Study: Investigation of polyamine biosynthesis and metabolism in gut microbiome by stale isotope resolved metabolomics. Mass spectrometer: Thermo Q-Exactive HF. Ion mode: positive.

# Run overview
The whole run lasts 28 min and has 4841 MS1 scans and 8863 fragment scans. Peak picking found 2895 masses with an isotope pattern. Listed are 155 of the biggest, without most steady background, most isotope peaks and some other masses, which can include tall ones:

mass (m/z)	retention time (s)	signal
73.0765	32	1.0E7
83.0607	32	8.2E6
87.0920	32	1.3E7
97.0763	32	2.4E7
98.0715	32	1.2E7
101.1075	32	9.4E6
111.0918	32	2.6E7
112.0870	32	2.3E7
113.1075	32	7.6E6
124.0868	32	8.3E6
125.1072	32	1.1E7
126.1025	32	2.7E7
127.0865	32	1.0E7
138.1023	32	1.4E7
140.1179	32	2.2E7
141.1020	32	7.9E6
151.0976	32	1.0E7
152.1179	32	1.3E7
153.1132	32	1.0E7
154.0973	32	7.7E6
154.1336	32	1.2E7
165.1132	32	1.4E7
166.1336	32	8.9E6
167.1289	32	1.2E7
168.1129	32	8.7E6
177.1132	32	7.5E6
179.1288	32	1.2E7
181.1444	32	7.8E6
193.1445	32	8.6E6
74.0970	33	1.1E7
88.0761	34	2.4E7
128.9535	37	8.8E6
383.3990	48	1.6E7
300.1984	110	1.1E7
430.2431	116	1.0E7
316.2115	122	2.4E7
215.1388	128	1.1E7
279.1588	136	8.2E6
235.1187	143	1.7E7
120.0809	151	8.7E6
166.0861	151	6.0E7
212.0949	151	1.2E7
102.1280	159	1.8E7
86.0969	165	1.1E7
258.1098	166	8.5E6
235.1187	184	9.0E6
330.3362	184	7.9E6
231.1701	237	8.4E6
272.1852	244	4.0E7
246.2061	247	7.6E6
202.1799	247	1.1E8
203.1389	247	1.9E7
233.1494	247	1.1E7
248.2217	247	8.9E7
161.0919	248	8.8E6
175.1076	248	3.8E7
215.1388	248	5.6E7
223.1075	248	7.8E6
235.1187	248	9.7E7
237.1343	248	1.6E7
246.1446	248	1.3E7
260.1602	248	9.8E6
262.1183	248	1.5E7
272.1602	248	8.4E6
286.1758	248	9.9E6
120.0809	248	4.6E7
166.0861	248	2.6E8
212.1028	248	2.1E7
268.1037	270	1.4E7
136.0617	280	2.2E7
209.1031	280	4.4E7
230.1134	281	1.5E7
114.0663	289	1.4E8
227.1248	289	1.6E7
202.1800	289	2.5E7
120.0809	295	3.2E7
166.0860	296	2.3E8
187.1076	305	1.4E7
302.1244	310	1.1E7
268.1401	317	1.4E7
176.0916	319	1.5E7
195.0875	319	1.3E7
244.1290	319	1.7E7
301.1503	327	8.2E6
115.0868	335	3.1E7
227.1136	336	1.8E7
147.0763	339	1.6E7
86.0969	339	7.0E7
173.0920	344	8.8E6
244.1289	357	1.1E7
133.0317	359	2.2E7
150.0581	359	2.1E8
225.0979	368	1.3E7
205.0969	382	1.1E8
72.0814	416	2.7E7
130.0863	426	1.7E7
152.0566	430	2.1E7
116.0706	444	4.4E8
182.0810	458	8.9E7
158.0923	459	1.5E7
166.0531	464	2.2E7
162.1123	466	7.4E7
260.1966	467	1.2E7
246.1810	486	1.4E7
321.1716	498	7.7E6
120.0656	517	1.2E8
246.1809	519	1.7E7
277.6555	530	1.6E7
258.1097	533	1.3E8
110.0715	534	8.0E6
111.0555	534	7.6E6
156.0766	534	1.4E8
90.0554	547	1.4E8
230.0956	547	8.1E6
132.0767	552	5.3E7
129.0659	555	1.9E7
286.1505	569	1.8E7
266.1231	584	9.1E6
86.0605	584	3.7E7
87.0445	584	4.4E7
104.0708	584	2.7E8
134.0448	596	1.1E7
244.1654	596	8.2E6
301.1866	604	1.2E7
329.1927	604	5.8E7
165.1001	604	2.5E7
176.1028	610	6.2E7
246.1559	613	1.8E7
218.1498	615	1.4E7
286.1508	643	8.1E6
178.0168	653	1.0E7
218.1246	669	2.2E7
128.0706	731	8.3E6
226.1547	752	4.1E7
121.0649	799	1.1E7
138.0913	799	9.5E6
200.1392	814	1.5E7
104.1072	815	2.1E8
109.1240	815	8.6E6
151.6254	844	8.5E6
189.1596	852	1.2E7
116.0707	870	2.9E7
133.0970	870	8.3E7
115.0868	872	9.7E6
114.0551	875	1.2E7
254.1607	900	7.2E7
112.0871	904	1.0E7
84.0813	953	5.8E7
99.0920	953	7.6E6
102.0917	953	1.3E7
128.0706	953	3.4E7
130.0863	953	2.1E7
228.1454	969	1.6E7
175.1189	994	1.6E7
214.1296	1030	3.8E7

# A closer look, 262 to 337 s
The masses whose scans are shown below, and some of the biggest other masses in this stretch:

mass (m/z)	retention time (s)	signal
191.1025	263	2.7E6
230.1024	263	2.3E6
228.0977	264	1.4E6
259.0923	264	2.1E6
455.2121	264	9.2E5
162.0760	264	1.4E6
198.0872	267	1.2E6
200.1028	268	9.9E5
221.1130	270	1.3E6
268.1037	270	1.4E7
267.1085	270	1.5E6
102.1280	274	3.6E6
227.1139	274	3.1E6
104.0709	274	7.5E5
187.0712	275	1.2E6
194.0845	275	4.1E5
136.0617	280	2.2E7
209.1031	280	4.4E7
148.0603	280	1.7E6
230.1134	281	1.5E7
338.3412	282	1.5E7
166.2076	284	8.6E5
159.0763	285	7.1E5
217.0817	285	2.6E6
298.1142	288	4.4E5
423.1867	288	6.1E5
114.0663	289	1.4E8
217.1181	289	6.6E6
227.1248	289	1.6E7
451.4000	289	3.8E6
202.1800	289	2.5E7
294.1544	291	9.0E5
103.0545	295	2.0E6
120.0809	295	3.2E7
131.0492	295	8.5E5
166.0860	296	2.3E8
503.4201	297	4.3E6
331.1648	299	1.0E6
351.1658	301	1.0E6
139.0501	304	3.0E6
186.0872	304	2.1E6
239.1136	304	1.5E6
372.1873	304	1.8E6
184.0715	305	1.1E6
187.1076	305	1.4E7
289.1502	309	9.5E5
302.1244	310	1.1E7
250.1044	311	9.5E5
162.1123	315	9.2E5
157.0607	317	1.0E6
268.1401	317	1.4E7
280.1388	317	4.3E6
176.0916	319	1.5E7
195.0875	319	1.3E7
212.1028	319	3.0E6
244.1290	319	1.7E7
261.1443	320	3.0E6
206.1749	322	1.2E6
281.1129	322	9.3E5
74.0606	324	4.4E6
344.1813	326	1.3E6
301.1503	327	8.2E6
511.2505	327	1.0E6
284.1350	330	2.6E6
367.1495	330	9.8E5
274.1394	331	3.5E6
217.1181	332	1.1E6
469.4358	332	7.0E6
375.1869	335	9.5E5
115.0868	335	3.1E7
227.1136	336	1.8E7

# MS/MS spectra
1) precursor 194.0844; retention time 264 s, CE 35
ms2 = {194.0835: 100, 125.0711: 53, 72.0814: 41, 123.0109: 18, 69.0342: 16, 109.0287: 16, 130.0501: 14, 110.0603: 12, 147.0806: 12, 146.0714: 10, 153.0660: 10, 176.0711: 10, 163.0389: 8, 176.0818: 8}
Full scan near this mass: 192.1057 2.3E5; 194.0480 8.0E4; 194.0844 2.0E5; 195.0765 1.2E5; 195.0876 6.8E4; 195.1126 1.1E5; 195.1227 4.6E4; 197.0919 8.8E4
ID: Small ions: 72.0814 C4H10N+.

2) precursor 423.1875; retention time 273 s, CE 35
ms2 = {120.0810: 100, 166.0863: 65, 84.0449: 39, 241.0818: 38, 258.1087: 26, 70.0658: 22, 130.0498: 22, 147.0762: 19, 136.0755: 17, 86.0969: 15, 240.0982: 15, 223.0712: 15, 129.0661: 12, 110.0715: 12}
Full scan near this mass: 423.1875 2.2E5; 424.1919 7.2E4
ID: C19H27N4O7+; most likely C19H26N4O7 as [M+H]+. No structure assigned. Estimated probability 0.97.
Peak assignments: 258.1087 = C10H16N3O5+ (loss of C9H11NO2) | 241.0818 = C10H13N2O5+ (loss of C9H14N2O2) | 240.0982 = C10H14N3O4+ (loss of C9H13NO3) | 223.0712 = C10H11N2O4+ | 166.0863 = C9H12NO2+ | 147.0762 = C5H11N2O3+ | 136.0755 = C8H10NO+ | 130.0498 = C5H8NO3+ | 129.0661 = C5H9N2O2+ | 120.0810 = C8H10N+ | 110.0715 = C5H8N3+ | 86.0969 = C5H12N+ | 84.0449 = C4H6NO+ | 70.0658 = C4H8N+

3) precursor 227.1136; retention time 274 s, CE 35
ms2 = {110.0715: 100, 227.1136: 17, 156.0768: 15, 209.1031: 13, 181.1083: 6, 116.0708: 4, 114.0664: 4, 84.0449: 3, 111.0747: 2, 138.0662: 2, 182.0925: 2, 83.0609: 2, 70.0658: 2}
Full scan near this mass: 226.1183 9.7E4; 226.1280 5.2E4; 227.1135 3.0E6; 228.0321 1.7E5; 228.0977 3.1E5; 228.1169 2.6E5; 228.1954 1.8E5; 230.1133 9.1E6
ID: C9H15N4O3+; most likely C9H14N4O3 as [M+H]+. No structure assigned. Estimated probability 0.98. Class: Carboxylic acids and derivatives.
Peak assignments: 227.1136 = C9H15N4O3+ (precursor) | 209.1031 = C9H13N4O2+ (loss of H2O) | 181.1083 = C8H13N4O+ (loss of CH2O2) | 156.0768 = C6H10N3O2+ (loss of C3H5NO) | 116.0708 = C5H10NO2+ (loss of C4H5N3O) | 110.0715 = C5H8N3+ (loss of C4H7NO3)
Possible structures for C9H14N4O3 [M+H]+ (probability): Alanylhistidine, CC(N)C(=O)NC(Cc1cnc[nH]1)C(=O)O: 0.26 | CC(NC(=O)C(N)Cc1cnc[nH]1)C(=O)O: 0.04 | Carnosine, NCCC(=O)NC(Cc1cnc[nH]1)C(=O)O: 0.03 | other: 0.67

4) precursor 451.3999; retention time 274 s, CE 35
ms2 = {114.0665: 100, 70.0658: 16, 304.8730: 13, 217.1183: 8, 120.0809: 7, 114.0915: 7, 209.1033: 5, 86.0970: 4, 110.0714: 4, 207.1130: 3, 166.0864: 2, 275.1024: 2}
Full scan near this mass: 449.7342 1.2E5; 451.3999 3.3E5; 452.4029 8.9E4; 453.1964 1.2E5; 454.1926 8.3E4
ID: Formula C26H50N4O2 ([M+H]+), rings plus double bonds: 4. No structure assigned.
Peak assignments: 120.0809 = C8H10N+ | 114.0915 = C6H12NO+ | 114.0665 = C4H8N3O+ | 70.0658 = C4H8N+

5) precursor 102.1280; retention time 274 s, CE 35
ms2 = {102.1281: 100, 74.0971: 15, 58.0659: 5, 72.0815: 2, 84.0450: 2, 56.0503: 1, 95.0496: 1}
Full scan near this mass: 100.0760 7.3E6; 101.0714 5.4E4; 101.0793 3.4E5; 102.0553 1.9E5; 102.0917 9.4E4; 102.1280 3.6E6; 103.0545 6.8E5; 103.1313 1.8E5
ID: C6H16N+; most likely C6H15N as [M+H]+. No structure assigned. Estimated probability 0.91. Class: Organonitrogen compounds.
Peak assignments: 102.1281 = C6H16N+ (precursor) | 74.0971 = C4H12N+ (loss of C2H4) | 72.0815 = C4H10N+ (loss of C2H6) | 58.0659 = C3H8N+ (loss of C3H8)
Possible structures for C6H15N [M+H]+ (probability): Triethylamine, CCN(CC)CC: 0.44 | other: 0.56

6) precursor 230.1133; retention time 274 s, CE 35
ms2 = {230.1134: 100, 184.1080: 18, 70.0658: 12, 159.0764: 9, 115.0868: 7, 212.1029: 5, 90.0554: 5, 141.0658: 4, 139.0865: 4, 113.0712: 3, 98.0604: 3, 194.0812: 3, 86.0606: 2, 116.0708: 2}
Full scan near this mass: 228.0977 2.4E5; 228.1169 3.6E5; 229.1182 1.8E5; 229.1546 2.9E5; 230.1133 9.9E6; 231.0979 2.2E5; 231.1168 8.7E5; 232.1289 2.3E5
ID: Composition C9H16N3O4+; not identified further. Estimated probability 0.99. Class: Carboxylic acids and derivatives.
Peak assignments: 230.1134 = C9H16N3O4+ (precursor) | 212.1029 = C9H14N3O3+ (loss of H2O) | 184.1080 = C8H14N3O2+ (loss of CH2O2) | 159.0764 = C6H11N2O3+ (loss of C3H5NO) | 141.0658 = C6H9N2O2+ (loss of C3H7NO2) | 139.0865 = C7H11N2O+ (loss of C2H5NO3) | 116.0708 = C5H10NO2+ (loss of C4H6N2O2) | 115.0868 = C5H11N2O+ (loss of C4H5NO3) | 113.0712 = C5H9N2O+ (loss of C4H7NO3) | 98.0604 = C5H8NO+ (loss of C4H8N2O3) | 90.0554 = C3H8NO2+ (loss of C6H8N2O2) | 86.0606 = C4H8NO+ (loss of C5H8N2O3) | 70.0658 = C4H8N+ (loss of C5H8N2O4)

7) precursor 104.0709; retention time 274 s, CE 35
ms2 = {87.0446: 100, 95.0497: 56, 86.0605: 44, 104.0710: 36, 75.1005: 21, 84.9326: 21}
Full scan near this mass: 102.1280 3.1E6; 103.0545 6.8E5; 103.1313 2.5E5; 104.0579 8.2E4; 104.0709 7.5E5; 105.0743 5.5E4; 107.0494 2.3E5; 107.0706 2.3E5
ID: Composition C4H10NO2+; not identified further. Estimated probability 0.95.
Peak assignments: 104.0710 = C4H10NO2+ (precursor) | 87.0446 = C4H7O2+ (loss of NH3) | 86.0605 = C4H8NO+ (loss of H2O)
Possible structures (probability): gamma-Aminobutyric acid, NCCCC(=O)O as [M+H]+: 0.48 | HBA, CC(O)CC(N)=O as [M+H]+: 0.07 | gamma-Butyrolactone, O=C1CCCO1 as [M+NH4]+: 0.05 | other: 0.40

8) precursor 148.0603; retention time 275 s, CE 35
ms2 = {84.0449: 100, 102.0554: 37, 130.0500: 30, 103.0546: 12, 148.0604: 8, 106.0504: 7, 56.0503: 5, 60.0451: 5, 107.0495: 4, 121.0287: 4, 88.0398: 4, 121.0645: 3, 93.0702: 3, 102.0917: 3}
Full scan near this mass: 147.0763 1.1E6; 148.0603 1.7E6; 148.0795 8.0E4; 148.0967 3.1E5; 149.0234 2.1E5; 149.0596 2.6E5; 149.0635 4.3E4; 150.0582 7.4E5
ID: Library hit: glutamic acid; C5H9NO4; [M+H]+; NC(CCC(=O)O)C(=O)O. Regioisomers cannot be ruled out by MS2. Compound class: Organic acids and derivatives > Carboxylic acids and derivatives.
Peak assignments: 148.0604 = C5H10NO4+ (precursor) | 130.0500 = C5H8NO3+ (loss of H2O) | 102.0554 = C4H8NO2+ (loss of CH2O2) | 84.0449 = C4H6NO+ (loss of CH2O2 + H2O) | 56.0503 = C3H6N+ (loss of C2H4O4)

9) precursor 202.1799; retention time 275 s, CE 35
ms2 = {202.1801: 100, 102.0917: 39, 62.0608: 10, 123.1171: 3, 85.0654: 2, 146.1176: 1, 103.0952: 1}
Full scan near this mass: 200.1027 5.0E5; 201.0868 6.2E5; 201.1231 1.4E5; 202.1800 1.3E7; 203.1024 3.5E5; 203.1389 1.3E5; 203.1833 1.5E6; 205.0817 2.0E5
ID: 4-Hydroxy-1-(2-hydroxyethyl)-2,2,6,6-tetramethylpiperidine, C11H23NO2, [M+H]+, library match (level 2). SMILES CC1(C)CC(O)CC(C)(C)N1CCO.
Peak assignments: 202.1801 = C11H24NO2+ (precursor) | 146.1176 = C7H16NO2+ (loss of C4H8) | 123.1171 = C9H15+ | 102.0917 = C5H12NO+ (loss of C6H12O) | 85.0654 = C5H9O+ (loss of C6H15NO) | 62.0608 = C2H8NO+ (loss of C9H16O)

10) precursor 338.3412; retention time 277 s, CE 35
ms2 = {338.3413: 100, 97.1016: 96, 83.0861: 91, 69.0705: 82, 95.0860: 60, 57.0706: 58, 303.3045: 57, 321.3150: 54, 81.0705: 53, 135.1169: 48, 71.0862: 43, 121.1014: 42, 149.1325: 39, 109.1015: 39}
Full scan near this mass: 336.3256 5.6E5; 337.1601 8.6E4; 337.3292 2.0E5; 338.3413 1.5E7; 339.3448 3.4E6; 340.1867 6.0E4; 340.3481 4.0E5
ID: Composition C22H44NO+; not identified further. Estimated probability 1.00. Class: Fatty Acyls. Possibly formed in the source.
Peak assignments: 338.3413 = C22H44NO+ (precursor) | 321.3150 = C22H41O+ (loss of NH3) | 303.3045 = C22H39+ (loss of H2O + NH3) | 149.1325 = C11H17+ | 135.1169 = C10H15+ | 121.1014 = C9H13+ | 109.1015 = C8H13+ | 97.1016 = C7H13+ | 95.0860 = C7H11+ | 83.0861 = C6H11+ | 81.0705 = C6H9+ | 71.0862 = C5H11+ | 69.0705 = C5H9+ | 57.0706 = C4H9+

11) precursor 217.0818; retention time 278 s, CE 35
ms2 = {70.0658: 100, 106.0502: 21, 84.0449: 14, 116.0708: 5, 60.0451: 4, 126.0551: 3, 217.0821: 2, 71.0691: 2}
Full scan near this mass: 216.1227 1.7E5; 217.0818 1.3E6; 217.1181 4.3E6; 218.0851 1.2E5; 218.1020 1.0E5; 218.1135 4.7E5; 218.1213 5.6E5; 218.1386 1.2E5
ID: Composition C8H13N2O5+; not identified further. Estimated probability 1.00. Class: Carboxylic acids and derivatives.
Peak assignments: 217.0821 = C8H13N2O5+ (precursor) | 116.0708 = C5H10NO2+ (loss of C3H3NO3) | 106.0502 = C3H8NO3+ (loss of C5H5NO2) | 84.0449 = C4H6NO+ (loss of C4H7NO4) | 70.0658 = C4H8N+ (loss of C4H5NO5)
Possible structures for C8H12N2O5 [M+H]+ (probability): O=C1CCC(C(=O)NC(CO)C(=O)O)N1: 0.41 | other: 0.59

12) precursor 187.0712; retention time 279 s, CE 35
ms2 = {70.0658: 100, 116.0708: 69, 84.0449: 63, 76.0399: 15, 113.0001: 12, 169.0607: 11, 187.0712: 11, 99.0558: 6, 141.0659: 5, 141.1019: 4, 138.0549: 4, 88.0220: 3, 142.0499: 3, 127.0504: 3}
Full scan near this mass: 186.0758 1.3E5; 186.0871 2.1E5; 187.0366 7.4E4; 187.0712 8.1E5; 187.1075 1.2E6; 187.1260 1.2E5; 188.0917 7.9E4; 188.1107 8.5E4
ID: Composition C7H11N2O4+; not identified further. Estimated probability 1.00.
Peak assignments: 187.0712 = C7H11N2O4+ (precursor) | 169.0607 = C7H9N2O3+ (loss of H2O) | 141.0659 = C6H9N2O2+ (loss of CH2O2) | 116.0708 = C5H10NO2+ (loss of C2HNO2) | 99.0558 = C4H7N2O+ (loss of C3H4O3) | 84.0449 = C4H6NO+ (loss of C3H5NO3) | 76.0399 = C2H6NO2+ (loss of C5H5NO2) | 70.0658 = C4H8N+ (loss of C3H3NO4)

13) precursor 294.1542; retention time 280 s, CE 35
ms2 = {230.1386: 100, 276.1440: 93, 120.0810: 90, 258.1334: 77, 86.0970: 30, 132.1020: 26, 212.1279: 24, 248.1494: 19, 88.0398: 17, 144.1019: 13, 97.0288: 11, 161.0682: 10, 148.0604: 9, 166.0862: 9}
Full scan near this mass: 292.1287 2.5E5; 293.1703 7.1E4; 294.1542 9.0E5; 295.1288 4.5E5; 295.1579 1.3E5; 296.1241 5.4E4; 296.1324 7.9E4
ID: C12H24NO7+; most likely C12H23NO7 as [M+H]+. No structure assigned. Estimated probability 0.92. Class: Carboxylic acids and derivatives.
Peak assignments: 276.1440 = C12H22NO6+ (loss of H2O) | 258.1334 = C12H20NO5+ (loss of 2 H2O) | 248.1494 = C11H22NO5+ (loss of CH2O2) | 230.1386 = C11H20NO4+ (loss of CH2O2 + H2O) | 212.1279 = C11H18NO3+ | 166.0862 = C9H12NO2+ | 148.0604 = C5H10NO4+ (loss of C7H14O3) | 144.1019 = C7H14NO2+ (loss of C5H10O5) | 132.1020 = C6H14NO2+ (loss of C6H10O5) | 120.0810 = C8H10N+ | 97.0288 = C5H5O2+ | 88.0398 = C3H6NO2+ | 86.0970 = C5H12N+

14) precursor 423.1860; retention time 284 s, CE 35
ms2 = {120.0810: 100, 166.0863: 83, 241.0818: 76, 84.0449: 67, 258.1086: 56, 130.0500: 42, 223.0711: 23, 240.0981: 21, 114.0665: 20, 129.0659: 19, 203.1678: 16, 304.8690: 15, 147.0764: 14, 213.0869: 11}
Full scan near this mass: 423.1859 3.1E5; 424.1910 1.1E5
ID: C19H27N4O7+; most likely C19H26N4O7 as [M+H]+. No structure assigned. Estimated probability 0.99.
Peak assignments: 258.1086 = C10H16N3O5+ (loss of C9H11NO2) | 241.0818 = C10H13N2O5+ (loss of C9H14N2O2) | 240.0981 = C10H14N3O4+ (loss of C9H13NO3) | 223.0711 = C10H11N2O4+ | 213.0869 = C9H13N2O4+ | 203.1678 = C14H21N+• | 166.0863 = C9H12NO2+ | 147.0764 = C5H11N2O3+ | 130.0500 = C5H8NO3+ | 129.0659 = C5H9N2O2+ | 120.0810 = C8H10N+ | 114.0665 = C4H8N3O+ | 84.0449 = C4H6NO+

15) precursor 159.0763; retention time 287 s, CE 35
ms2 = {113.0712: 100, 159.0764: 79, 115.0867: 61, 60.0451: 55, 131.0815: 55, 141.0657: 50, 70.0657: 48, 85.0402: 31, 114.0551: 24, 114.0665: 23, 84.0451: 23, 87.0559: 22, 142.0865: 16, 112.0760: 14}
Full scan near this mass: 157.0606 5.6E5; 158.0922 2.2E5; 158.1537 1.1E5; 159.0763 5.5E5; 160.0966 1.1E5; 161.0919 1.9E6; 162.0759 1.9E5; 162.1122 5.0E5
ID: This mass peaks at the same time as that of scan 6, whose fragments include this mass, so it may be a piece broken off in the ion source. Going by this scan only: Composition C6H11N2O3+; not identified further. Estimated probability 1.00. Class: Carboxylic acids and derivatives.
Peak assignments: 159.0764 = C6H11N2O3+ (precursor) | 141.0657 = C6H9N2O2+ (loss of H2O) | 131.0815 = C5H11N2O2+ (loss of CO) | 115.0867 = C5H11N2O+ (loss of CO2) | 114.0551 = C5H8NO2+ (loss of CH3NO) | 113.0712 = C5H9N2O+ (loss of CH2O2) | 87.0559 = C3H7N2O+ (loss of C3H4O2) | 85.0402 = C3H5N2O+ (loss of C3H6O2) | 84.0451 = C4H6NO+ (loss of C2H5NO2) | 70.0657 = C4H8N+ (loss of C2H3NO3) | 60.0451 = C2H6NO+ (loss of C4H5NO2)

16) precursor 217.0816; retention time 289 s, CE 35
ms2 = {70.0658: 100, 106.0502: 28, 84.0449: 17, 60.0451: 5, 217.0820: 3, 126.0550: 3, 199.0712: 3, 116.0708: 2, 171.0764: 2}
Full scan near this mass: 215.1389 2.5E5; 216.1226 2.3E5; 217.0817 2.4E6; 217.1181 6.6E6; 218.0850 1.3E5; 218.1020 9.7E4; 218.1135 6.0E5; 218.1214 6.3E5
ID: Composition C8H13N2O5+; not identified further. Estimated probability 1.00. Class: Carboxylic acids and derivatives.
Peak assignments: 217.0820 = C8H13N2O5+ (precursor) | 106.0502 = C3H8NO3+ (loss of C5H5NO2) | 84.0449 = C4H6NO+ (loss of C4H7NO4) | 70.0658 = C4H8N+ (loss of C4H5NO5) | 60.0451 = C2H6NO+ (loss of C6H7NO4)
Possible structures for C8H12N2O5 [M+H]+ (probability): O=C1CCC(C(=O)NC(CO)C(=O)O)N1: 0.41 | other: 0.59

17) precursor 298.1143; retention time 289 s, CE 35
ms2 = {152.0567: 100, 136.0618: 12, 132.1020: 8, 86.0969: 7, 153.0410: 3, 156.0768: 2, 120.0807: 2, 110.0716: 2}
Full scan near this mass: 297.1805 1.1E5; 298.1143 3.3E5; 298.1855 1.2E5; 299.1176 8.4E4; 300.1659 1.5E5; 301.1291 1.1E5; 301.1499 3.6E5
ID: Composition C11H16N5O5+; not identified further. Estimated probability 1.00.
Peak assignments: 152.0567 = C5H6N5O+ (loss of C6H10O4) | 136.0618 = C5H6N5+ (loss of C6H10O5) | 86.0969 = C5H12N+

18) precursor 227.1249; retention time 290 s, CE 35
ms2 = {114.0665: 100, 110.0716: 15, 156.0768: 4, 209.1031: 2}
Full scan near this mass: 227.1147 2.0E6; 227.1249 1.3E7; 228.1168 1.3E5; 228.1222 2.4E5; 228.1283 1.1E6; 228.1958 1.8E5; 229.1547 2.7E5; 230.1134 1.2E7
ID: Composition C8H15N6O2+; not identified further. Estimated probability 0.99.
Peak assignments: 156.0768 = C6H10N3O2+ (loss of C2H5N3) | 114.0665 = C4H8N3O+ (loss of C4H7N3O) | 110.0716 = C5H8N3+ (loss of C3H7N3O2)

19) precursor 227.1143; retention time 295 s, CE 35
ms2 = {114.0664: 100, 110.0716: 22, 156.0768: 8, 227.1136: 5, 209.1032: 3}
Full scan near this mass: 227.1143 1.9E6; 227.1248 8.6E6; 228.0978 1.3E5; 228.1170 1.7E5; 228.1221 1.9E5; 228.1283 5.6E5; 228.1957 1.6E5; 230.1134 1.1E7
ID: C9H15N4O3+; most likely C9H14N4O3 as [M+H]+. No structure assigned. Estimated probability 0.99.
Peak assignments: 227.1136 = C9H15N4O3+ (precursor) | 156.0768 = C6H10N3O2+ (loss of C3H5NO) | 114.0664 = C4H8N3O+ (loss of C5H7NO2) | 110.0716 = C5H8N3+ (loss of C4H7NO3)

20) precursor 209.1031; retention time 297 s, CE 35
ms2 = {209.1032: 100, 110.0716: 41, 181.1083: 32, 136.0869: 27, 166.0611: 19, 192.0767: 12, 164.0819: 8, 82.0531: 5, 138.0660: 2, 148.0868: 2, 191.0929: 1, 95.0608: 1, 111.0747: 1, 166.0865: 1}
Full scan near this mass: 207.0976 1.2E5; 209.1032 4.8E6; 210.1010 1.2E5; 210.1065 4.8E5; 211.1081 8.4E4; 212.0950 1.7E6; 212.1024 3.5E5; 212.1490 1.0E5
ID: Composition C9H13N4O2+; not identified further. Estimated probability 1.00. Class: Carboxylic acids and derivatives.
Peak assignments: 209.1032 = C9H13N4O2+ (precursor) | 192.0767 = C9H10N3O2+ (loss of NH3) | 181.1083 = C8H13N4O+ (loss of CO) | 166.0611 = C7H8N3O2+ (loss of C2H5N) | 164.0819 = C8H10N3O+ (loss of CH3NO) | 148.0868 = C8H10N3+ (loss of CH3NO2) | 138.0660 = C6H8N3O+ (loss of C3H5NO) | 136.0869 = C7H10N3+ (loss of C2H3NO2) | 110.0716 = C5H8N3+ (loss of C4H5NO2)

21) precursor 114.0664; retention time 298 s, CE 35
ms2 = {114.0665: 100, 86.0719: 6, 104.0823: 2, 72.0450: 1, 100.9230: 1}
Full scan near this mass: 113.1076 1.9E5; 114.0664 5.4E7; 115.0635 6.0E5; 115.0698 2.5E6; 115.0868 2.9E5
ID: Composition C4H8N3O+; not identified further. Possibly formed in the source. Estimated probability 1.00.
Peak assignments: 114.0665 = C4H8N3O+ (precursor) | 86.0719 = C3H8N3+ (loss of CO) | 72.0450 = C3H6NO+ (loss of CH2N2)

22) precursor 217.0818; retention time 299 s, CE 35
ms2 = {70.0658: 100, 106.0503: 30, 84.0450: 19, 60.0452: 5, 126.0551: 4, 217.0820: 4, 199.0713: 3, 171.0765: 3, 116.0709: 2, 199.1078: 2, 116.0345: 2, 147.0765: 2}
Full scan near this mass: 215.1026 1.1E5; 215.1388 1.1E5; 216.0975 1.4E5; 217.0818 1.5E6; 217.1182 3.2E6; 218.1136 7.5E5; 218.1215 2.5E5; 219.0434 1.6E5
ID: Composition C8H13N2O5+; not identified further. Estimated probability 1.00. Class: Carboxylic acids and derivatives.
Peak assignments: 217.0820 = C8H13N2O5+ (precursor) | 106.0503 = C3H8NO3+ (loss of C5H5NO2) | 84.0450 = C4H6NO+ (loss of C4H7NO4) | 70.0658 = C4H8N+ (loss of C4H5NO5) | 60.0452 = C2H6NO+ (loss of C6H7NO4)
Possible structures for C8H12N2O5 [M+H]+ (probability): O=C1CCC(C(=O)NC(CO)C(=O)O)N1: 0.41 | other: 0.59

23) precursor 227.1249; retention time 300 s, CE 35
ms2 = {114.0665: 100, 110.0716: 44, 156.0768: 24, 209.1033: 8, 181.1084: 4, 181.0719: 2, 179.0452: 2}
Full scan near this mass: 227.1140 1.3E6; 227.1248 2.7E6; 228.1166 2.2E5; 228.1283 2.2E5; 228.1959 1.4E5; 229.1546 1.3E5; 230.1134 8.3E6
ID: Composition C8H15N6O2+; not identified further. Estimated probability 0.99.
Peak assignments: 156.0768 = C6H10N3O2+ (loss of C2H5N3) | 114.0665 = C4H8N3O+ (loss of C4H7N3O) | 110.0716 = C5H8N3+ (loss of C3H7N3O2)

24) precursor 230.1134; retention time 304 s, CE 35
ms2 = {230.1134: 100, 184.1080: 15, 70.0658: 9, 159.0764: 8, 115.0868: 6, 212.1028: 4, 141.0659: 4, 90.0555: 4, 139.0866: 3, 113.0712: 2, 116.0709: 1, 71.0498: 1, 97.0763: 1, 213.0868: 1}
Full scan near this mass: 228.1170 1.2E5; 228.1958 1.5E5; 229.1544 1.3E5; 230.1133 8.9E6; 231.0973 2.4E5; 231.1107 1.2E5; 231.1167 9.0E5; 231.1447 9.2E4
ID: Composition C9H16N3O4+; not identified further. Estimated probability 0.99. Class: Carboxylic acids and derivatives.
Peak assignments: 230.1134 = C9H16N3O4+ (precursor) | 213.0868 = C9H13N2O4+ (loss of NH3) | 212.1028 = C9H14N3O3+ (loss of H2O) | 184.1080 = C8H14N3O2+ (loss of CH2O2) | 159.0764 = C6H11N2O3+ (loss of C3H5NO) | 141.0659 = C6H9N2O2+ (loss of C3H7NO2) | 139.0866 = C7H11N2O+ (loss of C2H5NO3) | 116.0709 = C5H10NO2+ (loss of C4H6N2O2) | 115.0868 = C5H11N2O+ (loss of C4H5NO3) | 113.0712 = C5H9N2O+ (loss of C4H7NO3) | 97.0763 = C5H9N2+ (loss of C4H7NO4) | 90.0555 = C3H8NO2+ (loss of C6H8N2O2) | 71.0498 = C4H7O+ (loss of C5H9N3O3) | 70.0658 = C4H8N+ (loss of C5H8N2O4)

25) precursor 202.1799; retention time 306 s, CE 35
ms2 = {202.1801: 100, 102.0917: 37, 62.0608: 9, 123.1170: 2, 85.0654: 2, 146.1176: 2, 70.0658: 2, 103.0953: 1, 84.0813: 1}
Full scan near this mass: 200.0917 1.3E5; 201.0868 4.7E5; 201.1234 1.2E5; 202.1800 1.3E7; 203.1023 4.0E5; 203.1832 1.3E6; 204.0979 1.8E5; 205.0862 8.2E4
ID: 4-Hydroxy-1-(2-hydroxyethyl)-2,2,6,6-tetramethylpiperidine, C11H23NO2, [M+H]+, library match (level 2). SMILES CC1(C)CC(O)CC(C)(C)N1CCO Isomers are not excluded.
Peak assignments: 202.1801 = C11H24NO2+ (precursor) | 146.1176 = C7H16NO2+ (loss of C4H8) | 123.1170 = C9H15+ | 102.0917 = C5H12NO+ (loss of C6H12O) | 85.0654 = C5H9O+ (loss of C6H15NO) | 84.0813 = C5H10N+ tetrahydropyridinium (piperidine type) | 62.0608 = C2H8NO+ (loss of C9H16O)

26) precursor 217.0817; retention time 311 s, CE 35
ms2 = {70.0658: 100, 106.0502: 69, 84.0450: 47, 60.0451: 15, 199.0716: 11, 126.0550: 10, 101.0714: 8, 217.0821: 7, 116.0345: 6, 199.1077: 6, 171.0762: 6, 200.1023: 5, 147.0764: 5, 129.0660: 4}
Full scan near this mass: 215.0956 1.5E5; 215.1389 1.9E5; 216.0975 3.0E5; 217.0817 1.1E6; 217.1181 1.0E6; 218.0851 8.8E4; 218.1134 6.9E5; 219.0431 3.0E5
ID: Composition C8H13N2O5+; not identified further. Estimated probability 1.00. Class: Carboxylic acids and derivatives.
Peak assignments: 217.0821 = C8H13N2O5+ (precursor) | 199.0716 = C8H11N2O4+ (loss of H2O) | 171.0762 = C7H11N2O3+ (loss of CH2O2) | 147.0764 = C5H11N2O3+ (loss of C3H2O2) | 129.0660 = C5H9N2O2+ (loss of C3H4O3) | 126.0550 = C6H8NO2+ (loss of C2H5NO3) | 116.0345 = C4H6NO3+ (loss of C4H7NO2) | 106.0502 = C3H8NO3+ (loss of C5H5NO2) | 101.0714 = C4H9N2O+ (loss of C4H4O4) | 84.0450 = C4H6NO+ (loss of C4H7NO4) | 70.0658 = C4H8N+ (loss of C4H5NO5) | 60.0451 = C2H6NO+ (loss of C6H7NO4)

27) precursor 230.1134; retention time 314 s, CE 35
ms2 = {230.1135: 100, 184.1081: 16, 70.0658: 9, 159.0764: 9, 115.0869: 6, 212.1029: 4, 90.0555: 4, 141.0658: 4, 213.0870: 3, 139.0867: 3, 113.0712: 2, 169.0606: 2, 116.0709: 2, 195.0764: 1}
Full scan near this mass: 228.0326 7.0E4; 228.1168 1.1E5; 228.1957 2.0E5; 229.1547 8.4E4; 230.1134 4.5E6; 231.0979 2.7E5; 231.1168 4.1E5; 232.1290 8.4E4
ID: Composition C9H16N3O4+; not identified further. Estimated probability 0.99.
Peak assignments: 230.1135 = C9H16N3O4+ (precursor) | 213.0870 = C9H13N2O4+ (loss of NH3) | 212.1029 = C9H14N3O3+ (loss of H2O) | 195.0764 = C9H11N2O3+ (loss of H2O + NH3) | 184.1081 = C8H14N3O2+ (loss of CH2O2) | 169.0606 = C7H9N2O3+ (loss of C2H7NO) | 159.0764 = C6H11N2O3+ (loss of C3H5NO) | 141.0658 = C6H9N2O2+ (loss of C3H7NO2) | 139.0867 = C7H11N2O+ (loss of C2H5NO3) | 116.0709 = C5H10NO2+ (loss of C4H6N2O2) | 115.0869 = C5H11N2O+ (loss of C4H5NO3) | 113.0712 = C5H9N2O+ (loss of C4H7NO3) | 90.0555 = C3H8NO2+ (loss of C6H8N2O2) | 70.0658 = C4H8N+ (loss of C5H8N2O4)

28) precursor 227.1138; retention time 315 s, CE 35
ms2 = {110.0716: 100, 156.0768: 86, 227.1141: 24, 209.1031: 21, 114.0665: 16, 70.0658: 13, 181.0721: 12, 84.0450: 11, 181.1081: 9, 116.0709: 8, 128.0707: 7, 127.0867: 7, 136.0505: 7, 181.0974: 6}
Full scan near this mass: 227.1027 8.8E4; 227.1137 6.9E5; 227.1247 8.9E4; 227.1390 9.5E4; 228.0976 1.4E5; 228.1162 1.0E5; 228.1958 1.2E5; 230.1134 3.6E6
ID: Composition C9H15N4O3+; not identified further. Estimated probability 1.00. Class: Carboxylic acids and derivatives.
Peak assignments: 227.1141 = C9H15N4O3+ (precursor) | 209.1031 = C9H13N4O2+ (loss of H2O) | 181.1081 = C8H13N4O+ (loss of CH2O2) | 181.0721 = C7H9N4O2+ (loss of C2H6O) | 156.0768 = C6H10N3O2+ (loss of C3H5NO) | 136.0505 = C6H6N3O+ (loss of C3H9NO2) | 128.0707 = C6H10NO2+ (loss of C3H5N3O) | 127.0867 = C6H11N2O+ (loss of C3H4N2O2) | 116.0709 = C5H10NO2+ (loss of C4H5N3O) | 114.0665 = C4H8N3O+ (loss of C5H7NO2) | 110.0716 = C5H8N3+ (loss of C4H7NO3) | 84.0450 = C4H6NO+ (loss of C5H9N3O2) | 70.0658 = C4H8N+ (loss of C5H7N3O3)

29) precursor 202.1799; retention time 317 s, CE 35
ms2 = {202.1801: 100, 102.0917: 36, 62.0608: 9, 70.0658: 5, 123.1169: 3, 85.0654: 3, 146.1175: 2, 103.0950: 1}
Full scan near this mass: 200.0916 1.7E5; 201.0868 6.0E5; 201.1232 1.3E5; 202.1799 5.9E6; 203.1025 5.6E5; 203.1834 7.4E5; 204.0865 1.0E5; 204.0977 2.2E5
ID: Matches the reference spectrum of 4-Hydroxy-1-(2-hydroxyethyl)-2,2,6,6-tetramethylpiperidine. Formula C11H23NO2, ion [M+H]+, structure CC1(C)CC(O)CC(C)(C)N1CCO. Isomers are not excluded.
Peak assignments: 202.1801 = C11H24NO2+ (precursor) | 146.1175 = C7H16NO2+ (loss of C4H8) | 123.1169 = C9H15+ | 102.0917 = C5H12NO+ (loss of C6H12O) | 85.0654 = C5H9O+ (loss of C6H15NO) | 62.0608 = C2H8NO+ (loss of C9H16O)

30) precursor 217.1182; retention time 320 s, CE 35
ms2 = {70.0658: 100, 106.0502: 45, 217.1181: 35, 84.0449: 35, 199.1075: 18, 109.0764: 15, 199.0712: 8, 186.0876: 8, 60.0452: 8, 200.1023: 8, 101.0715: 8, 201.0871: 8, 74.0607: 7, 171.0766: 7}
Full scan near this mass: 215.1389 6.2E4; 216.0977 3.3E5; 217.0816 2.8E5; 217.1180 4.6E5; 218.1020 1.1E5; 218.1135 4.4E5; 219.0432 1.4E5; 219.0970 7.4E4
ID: Tentatively prolylthreonine, CC(O)C(NC(=O)C1CCCN1)C(=O)O or a related isomer (C9H16N2O4, [M+H]+). Estimated probability 0.63. Class: Carboxylic acids and derivatives.
Peak assignments: 217.1181 = C9H17N2O4+ (precursor) | 201.0871 = C8H13N2O4+ (loss of CH4) | 199.1075 = C9H15N2O3+ (loss of H2O) | 171.0766 = C7H11N2O3+ (loss of C2H6O) | 109.0764 = C6H9N2+ (loss of C3H8O4) | 106.0502 = C3H8NO3+ (loss of C6H9NO) | 101.0715 = C4H9N2O+ (loss of C5H8O3) | 84.0449 = C4H6NO+ (loss of C5H11NO3) | 74.0607 = C3H8NO+ (loss of C6H9NO3) | 70.0658 = C4H8N+ (loss of C5H9NO4) | 60.0452 = C2H6NO+ (loss of C7H11NO3)

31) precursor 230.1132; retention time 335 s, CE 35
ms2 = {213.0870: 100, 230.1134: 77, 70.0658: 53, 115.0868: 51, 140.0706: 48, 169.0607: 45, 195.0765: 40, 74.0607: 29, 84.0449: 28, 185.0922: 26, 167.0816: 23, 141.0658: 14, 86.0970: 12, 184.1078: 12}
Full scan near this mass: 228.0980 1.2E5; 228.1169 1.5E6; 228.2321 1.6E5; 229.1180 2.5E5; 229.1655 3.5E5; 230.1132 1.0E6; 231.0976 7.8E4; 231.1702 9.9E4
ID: Composition C9H16N3O4+; not identified further. Estimated probability 0.99.
Peak assignments: 230.1134 = C9H16N3O4+ (precursor) | 213.0870 = C9H13N2O4+ (loss of NH3) | 195.0765 = C9H11N2O3+ (loss of H2O + NH3) | 185.0922 = C8H13N2O3+ (loss of CH3NO) | 184.1078 = C8H14N3O2+ (loss of CH2O2) | 169.0607 = C7H9N2O3+ (loss of C2H7NO) | 167.0816 = C8H11N2O2+ (loss of CH5NO2) | 141.0658 = C6H9N2O2+ (loss of C3H7NO2) | 140.0706 = C7H10NO2+ (loss of C2H6N2O2) | 115.0868 = C5H11N2O+ (loss of C4H5NO3) | 86.0970 = C5H12N+ (loss of C4H4N2O4) | 84.0449 = C4H6NO+ (loss of C5H10N2O3) | 74.0607 = C3H8NO+ (loss of C6H8N2O3) | 70.0658 = C4H8N+ (loss of C5H8N2O4)

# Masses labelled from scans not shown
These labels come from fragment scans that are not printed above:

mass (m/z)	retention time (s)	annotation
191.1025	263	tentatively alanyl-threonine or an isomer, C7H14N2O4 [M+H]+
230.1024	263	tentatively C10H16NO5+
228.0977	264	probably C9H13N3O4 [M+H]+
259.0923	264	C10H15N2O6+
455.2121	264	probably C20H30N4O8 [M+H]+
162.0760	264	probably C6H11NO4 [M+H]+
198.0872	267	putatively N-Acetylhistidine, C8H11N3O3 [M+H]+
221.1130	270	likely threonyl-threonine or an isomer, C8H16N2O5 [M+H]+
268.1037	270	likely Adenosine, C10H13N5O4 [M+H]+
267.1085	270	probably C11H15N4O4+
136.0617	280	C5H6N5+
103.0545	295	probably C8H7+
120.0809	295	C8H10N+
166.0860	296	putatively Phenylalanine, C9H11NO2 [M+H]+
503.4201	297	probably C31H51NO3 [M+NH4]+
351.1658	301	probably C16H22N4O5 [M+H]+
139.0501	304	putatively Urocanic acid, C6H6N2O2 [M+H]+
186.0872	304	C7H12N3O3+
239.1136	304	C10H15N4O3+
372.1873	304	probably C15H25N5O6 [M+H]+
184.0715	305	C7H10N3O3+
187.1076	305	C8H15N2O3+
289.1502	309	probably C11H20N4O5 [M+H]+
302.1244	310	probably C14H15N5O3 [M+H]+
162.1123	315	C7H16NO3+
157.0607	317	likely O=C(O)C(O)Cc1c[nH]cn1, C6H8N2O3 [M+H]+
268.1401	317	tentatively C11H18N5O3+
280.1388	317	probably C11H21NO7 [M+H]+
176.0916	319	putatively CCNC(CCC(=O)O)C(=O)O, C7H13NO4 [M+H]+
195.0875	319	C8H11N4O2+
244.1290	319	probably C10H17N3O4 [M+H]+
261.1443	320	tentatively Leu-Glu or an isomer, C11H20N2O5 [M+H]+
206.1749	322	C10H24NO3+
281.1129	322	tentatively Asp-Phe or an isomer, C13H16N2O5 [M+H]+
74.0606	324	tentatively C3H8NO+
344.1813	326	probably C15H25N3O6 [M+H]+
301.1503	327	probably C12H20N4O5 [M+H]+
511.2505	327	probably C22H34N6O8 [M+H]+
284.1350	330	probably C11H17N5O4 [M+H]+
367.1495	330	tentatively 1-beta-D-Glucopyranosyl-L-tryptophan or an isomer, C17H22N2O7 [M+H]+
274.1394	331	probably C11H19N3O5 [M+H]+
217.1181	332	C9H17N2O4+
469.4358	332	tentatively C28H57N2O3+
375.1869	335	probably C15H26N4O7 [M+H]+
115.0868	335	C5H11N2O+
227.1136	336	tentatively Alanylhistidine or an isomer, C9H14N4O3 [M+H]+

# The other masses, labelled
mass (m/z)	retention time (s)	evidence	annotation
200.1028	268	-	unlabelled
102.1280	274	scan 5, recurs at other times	probably C6H15N [M+H]+ (perhaps background, or a peak's tail)
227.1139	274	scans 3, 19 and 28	probably C9H14N4O3 [M+H]+
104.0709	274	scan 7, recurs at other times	C4H10NO2+ (perhaps background, or a peak's tail)
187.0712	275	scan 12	C7H11N2O4+
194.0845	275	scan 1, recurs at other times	unlabelled (perhaps background, or a peak's tail)
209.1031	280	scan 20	C9H13N4O2+
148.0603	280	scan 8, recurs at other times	putatively glutamic acid, C5H9NO4 [M+H]+ (perhaps background, or a peak's tail)
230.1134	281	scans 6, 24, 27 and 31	C9H16N3O4+
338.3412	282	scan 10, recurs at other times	C22H44NO+ (perhaps background, or a peak's tail)
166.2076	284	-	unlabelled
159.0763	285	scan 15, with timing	C6H11N2O3+, probably an in-source fragment of the molecule that gives 230.1134 (C9H16N3O4+)
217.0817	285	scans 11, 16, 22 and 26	C8H13N2O5+
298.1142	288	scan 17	C11H16N5O5+
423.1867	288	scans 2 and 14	probably C19H26N4O7 [M+H]+
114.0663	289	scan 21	C4H8N3O+
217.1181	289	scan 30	tentatively prolylthreonine or an isomer, C9H16N2O4 [M+H]+
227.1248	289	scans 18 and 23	C8H15N6O2+
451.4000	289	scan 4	probably C26H50N4O2 [M+H]+
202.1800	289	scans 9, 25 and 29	putatively 4-Hydroxy-1-(2-hydroxyethyl)-2,2,6,6-tetramethylpiperidine, C11H23NO2 [M+H]+, usually a lab contaminant
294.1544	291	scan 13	probably C12H23NO7 [M+H]+
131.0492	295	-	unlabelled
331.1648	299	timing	probably [2M+H]+ of the molecule that gives 166.0860 (putatively Phenylalanine)
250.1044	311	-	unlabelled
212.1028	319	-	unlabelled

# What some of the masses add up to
- At 296 s, 2 masses probably come from one molecule, putatively Phenylalanine (C9H11NO2): 166.0860 [M+H]+ and 331.1648 [2M+H]+.